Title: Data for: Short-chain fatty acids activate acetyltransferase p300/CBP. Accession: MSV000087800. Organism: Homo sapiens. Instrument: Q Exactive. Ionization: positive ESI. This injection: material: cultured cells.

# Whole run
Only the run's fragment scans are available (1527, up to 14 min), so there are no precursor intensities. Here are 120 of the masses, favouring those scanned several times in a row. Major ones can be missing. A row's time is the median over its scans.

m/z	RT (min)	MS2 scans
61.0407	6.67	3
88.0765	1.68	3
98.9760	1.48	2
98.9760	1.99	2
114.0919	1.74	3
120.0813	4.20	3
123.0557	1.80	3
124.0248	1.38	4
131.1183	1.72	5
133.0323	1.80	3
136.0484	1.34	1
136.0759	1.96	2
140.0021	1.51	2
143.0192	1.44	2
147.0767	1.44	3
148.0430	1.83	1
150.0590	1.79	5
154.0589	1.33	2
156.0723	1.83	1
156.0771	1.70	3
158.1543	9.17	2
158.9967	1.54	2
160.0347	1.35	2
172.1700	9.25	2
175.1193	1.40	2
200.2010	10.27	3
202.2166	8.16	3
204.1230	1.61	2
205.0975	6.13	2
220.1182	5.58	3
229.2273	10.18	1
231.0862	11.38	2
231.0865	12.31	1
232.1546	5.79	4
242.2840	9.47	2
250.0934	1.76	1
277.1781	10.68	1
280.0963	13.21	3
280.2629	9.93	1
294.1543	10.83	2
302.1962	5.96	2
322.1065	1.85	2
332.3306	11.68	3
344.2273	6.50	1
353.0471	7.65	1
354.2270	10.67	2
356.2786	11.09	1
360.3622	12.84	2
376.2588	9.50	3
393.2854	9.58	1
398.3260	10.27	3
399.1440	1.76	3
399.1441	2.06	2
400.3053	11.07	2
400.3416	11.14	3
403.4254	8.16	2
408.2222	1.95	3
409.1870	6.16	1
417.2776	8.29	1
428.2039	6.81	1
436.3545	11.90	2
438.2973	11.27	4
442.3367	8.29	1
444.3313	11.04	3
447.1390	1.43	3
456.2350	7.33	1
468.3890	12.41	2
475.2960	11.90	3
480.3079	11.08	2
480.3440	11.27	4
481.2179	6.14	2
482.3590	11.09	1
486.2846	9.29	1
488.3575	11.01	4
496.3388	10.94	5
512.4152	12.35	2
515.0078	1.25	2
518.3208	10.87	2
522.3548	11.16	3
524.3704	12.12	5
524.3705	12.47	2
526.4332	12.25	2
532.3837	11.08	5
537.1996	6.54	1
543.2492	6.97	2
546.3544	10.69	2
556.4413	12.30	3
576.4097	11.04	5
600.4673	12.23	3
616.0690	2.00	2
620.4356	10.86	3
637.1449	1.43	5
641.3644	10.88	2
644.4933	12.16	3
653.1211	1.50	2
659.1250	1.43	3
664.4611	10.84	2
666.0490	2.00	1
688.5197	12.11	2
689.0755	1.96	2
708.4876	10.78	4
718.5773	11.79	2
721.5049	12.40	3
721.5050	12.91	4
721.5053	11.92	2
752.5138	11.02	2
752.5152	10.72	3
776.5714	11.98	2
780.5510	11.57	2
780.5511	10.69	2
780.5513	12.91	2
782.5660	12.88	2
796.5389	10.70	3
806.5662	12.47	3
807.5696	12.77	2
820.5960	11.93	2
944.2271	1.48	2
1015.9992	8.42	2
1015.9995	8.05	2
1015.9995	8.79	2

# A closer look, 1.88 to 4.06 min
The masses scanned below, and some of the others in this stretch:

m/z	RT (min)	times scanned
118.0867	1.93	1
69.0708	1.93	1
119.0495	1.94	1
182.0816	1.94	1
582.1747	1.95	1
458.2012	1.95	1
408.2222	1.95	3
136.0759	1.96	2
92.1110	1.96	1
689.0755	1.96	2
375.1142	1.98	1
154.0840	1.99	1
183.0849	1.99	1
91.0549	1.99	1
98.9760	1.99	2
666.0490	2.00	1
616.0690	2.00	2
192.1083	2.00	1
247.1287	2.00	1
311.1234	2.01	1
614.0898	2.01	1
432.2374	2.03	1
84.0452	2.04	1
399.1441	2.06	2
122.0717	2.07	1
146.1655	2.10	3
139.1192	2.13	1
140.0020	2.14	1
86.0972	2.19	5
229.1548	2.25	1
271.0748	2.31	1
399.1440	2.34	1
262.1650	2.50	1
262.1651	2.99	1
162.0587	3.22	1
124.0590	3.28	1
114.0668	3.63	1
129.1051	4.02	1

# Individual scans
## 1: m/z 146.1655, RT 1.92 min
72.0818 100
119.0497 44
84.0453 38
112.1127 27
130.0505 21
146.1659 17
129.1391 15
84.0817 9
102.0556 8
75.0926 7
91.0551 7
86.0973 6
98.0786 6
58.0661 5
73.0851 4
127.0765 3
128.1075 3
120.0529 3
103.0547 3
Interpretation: [M+H]+ of C7H19N3; best candidate, uncertain: spermidine, NCCCCNCCCN.

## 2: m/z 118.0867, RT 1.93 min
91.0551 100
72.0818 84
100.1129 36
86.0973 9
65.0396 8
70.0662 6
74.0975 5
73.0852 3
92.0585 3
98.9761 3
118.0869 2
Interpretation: Ion formula C5H12NO2+; adduct and structure open.

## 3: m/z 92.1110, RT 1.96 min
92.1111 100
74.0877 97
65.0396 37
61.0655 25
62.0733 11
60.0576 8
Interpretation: No confident match or formula.

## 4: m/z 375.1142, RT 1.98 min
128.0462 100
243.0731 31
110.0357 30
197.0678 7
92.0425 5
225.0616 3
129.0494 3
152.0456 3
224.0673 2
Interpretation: Likely Nc1c(C(=O)NC(CC(=O)O)C(=O)O)ncn1C1OC(CO)C(O)C1O (C13H18N4O9, [M+H]+). Estimated probability 0.74. Class: Purine nucleosides.
Peak assignments: 243.0731 = C8H11N4O5+ (piece *n1cnc(C(=O)NC(CC(=O)O)C(=O)O)c1N) | 128.0462 = C4H6N3O2+ | 110.0357 = C4H4N3O+
Structure candidates for C13H18N4O9 [M+H]+, most likely first: Nc1c(C(=O)NC(CC(=O)O)C(=O)O)ncn1C1OC(CO)C(O)C1O (74%) | not listed (26%)

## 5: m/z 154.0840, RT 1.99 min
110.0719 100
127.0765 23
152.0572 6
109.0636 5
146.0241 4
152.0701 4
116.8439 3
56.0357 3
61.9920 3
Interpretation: Ion formula C6H13NNaO2+; adduct and structure open. Another ion of the same compound would help confirm this. Much of the strong signal is not assigned to this ion.

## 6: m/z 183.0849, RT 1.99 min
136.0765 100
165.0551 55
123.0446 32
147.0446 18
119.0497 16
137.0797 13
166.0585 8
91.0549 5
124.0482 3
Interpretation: Likely Tyrosine, NC(Cc1ccc(O)cc1)C(=O)O (C9H11NO3, [M+H]+). Estimated probability 0.86. Class: Carboxylic acids and derivatives. What was isolated is the M+1 isotope of that ion.

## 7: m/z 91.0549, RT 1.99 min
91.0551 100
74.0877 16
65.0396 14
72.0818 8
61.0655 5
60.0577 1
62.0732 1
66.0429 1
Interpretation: Small ions: 65.0396 C5H5+.

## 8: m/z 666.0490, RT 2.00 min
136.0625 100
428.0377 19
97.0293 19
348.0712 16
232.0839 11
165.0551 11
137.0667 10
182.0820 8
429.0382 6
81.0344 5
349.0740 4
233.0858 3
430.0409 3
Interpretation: Small ions: 97.0293 C5H5O2+, 81.0344 C5H5O+.

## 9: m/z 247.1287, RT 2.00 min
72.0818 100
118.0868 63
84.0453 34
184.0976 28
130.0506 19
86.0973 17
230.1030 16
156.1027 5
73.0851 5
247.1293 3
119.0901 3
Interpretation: Likely gamma-glutamylvaline, CC(C)C(NC(=O)CCC(N)C(=O)O)C(=O)O (C10H18N2O5, [M+H]+). Estimated probability 0.70. Class: Carboxylic acids and derivatives.
Peak assignments: 247.1293 = precursor | 230.1030 = C10H16NO5+ (NH3 lost) | 184.0976 = C9H14NO3+ (CH5NO2 lost) | 156.1027 = C8H14NO2+ (C2H5NO3 lost) | 130.0506 = C5H8NO3+ (piece *C(=O)CCC(N)C(=O)O) | 118.0868 = C5H12NO2+ (piece *NC(C(=O)O)C(C)C) | 86.0973 = C5H12N+ | 84.0453 = C4H6NO+ | 72.0818 = C4H10N+ valine immonium
Structure candidates for C10H18N2O5 [M+H]+, most likely first: gamma-glutamylvaline, CC(C)C(NC(=O)CCC(N)C(=O)O)C(=O)O (70%) | 2-amino-5-[[(1S)-1-carboxybutyl]amino]-5-oxopentanoic acid, CCCC(NC(=O)CCC(N)C(=O)O)C(=O)O (4%) | not listed (26%)

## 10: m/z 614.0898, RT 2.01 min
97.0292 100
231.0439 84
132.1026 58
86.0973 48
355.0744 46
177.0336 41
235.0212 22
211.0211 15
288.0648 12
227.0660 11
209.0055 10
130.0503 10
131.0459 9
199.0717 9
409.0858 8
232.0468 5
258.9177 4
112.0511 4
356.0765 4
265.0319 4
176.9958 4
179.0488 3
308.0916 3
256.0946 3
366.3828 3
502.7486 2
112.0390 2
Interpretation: Small ions: 130.0503 C5H8NO3+, 97.0292 C5H5O2+, 86.0973 C5H12N+. Often a marker: 86.0973 (leucine or isoleucine immonium); isomers are possible.

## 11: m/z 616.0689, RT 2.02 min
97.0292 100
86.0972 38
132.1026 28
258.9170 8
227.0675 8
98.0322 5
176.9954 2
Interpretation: Small ions: 97.0292 C5H5O2+, 86.0972 C5H12N+. Often a marker: 86.0972 (leucine or isoleucine immonium); isomers are possible.

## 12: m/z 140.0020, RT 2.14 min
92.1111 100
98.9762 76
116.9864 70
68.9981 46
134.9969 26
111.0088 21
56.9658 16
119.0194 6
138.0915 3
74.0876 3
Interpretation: Best ion formula, uncertain: C2H6NO4S+. The call may need more than this one scan. Much of the strong signal is not assigned to this ion.

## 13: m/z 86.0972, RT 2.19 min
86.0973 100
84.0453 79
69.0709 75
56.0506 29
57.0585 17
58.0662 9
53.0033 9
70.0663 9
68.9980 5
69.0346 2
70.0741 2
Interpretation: Neutral losses: NH3 to 69.0709, C2H4 to 58.0662. Small ions: 70.0663 C4H8N+, 69.0709 C5H9+, 58.0662 C3H8N+, 56.0506 C3H6N+.

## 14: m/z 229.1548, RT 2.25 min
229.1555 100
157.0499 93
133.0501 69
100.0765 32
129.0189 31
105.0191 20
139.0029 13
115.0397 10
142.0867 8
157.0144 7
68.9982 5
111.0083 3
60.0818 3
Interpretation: Best ion formula, uncertain: C11H21N2O3+. The call may need more than this one scan. Much of the strong signal is not assigned to this ion.

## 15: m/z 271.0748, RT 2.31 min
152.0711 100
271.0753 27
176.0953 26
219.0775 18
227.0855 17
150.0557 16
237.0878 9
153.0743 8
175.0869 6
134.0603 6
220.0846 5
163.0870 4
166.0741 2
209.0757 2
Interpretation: [M+H]+ of C11H14N2O4S; best candidate, uncertain: Cc1ncc(CO)c(C2NC(C(=O)O)CS2)c1O. Estimated probability 0.55.
Peak assignments: 271.0753 = precursor | 237.0878 = C11H13N2O4+ (H2S lost) | 227.0855 = C10H15N2O2S+ (CO2 lost) | 219.0775 = C11H11N2O3+ | 176.0953 = C10H12N2O+• | 175.0869 = C10H11N2O+ (CH4O3S lost) | 163.0870 = C9H11N2O+ | 152.0711 = C8H10NO2+ | 150.0557 = C8H8NO2+ | 134.0603 = C8H8NO+
Structure candidates for C11H14N2O4S [M+H]+, most likely first: Cc1ncc(CO)c(C2NC(C(=O)O)CS2)c1O (55%) | Cc1ncc(CO)c(C=NC(CS)C(=O)O)c1O (in silico) (7%) | not listed (38%)

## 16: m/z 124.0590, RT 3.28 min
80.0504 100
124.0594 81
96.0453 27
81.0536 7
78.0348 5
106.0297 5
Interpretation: Unknown.

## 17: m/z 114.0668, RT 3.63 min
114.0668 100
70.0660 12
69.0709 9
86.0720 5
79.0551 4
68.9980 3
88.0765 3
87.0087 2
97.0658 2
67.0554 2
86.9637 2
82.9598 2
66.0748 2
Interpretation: Ion C4H8N3O+, likely [M+H]+ of C4H7N3O; structure open.

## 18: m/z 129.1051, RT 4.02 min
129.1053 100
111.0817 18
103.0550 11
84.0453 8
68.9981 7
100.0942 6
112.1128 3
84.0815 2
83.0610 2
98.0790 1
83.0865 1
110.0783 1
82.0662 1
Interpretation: Small ions: 84.0453 C4H6NO+. Often a marker: 84.0453 (glutamate or glutamine fragment); isomers are possible.

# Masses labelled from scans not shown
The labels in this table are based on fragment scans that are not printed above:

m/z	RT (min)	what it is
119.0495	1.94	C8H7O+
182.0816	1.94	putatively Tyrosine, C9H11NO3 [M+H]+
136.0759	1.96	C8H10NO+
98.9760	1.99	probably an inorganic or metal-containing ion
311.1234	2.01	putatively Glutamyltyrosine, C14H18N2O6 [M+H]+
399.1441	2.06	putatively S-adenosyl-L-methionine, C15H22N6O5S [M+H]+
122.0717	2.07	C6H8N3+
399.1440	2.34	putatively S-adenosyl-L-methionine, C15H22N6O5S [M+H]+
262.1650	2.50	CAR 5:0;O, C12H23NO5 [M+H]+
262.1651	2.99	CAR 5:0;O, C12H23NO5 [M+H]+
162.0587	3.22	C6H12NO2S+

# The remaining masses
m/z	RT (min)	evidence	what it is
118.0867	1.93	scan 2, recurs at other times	probably C5H12NO2+ (perhaps background, or a peak's tail)
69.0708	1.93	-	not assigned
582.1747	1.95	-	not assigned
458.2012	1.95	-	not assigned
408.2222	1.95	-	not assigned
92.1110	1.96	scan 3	not assigned
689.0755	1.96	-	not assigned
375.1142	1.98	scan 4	likely Nc1c(C(=O)NC(CC(=O)O)C(=O)O)ncn1C1OC(CO)C(O)C1O, C13H18N4O9 [M+H]+
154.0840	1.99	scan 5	probably C6H13NNaO2+ (the spectrum may be mixed)
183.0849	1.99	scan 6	perhaps an isotope peak of C9H12NO3+
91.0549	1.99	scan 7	not assigned
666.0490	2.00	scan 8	not assigned
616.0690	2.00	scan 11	not assigned
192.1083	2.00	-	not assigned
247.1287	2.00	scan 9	likely gamma-glutamylvaline, C10H18N2O5 [M+H]+
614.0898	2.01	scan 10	not assigned
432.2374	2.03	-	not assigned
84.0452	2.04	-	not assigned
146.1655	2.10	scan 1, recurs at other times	tentatively spermidine, C7H19N3 [M+H]+ (perhaps background, or a peak's tail)
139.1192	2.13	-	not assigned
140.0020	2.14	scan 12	tentatively C2H6NO4S+ (the spectrum may be mixed)
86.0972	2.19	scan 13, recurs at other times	not assigned (perhaps background, or a peak's tail)
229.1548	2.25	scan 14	tentatively C11H21N2O3+ (the spectrum may be mixed)
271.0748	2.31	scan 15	tentatively Cc1ncc(CO)c(C2NC(C(=O)O)CS2)c1O, C11H14N2O4S [M+H]+
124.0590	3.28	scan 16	not assigned
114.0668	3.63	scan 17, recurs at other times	probably C4H7N3O [M+H]+ (perhaps background, or a peak's tail)
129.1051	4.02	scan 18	not assigned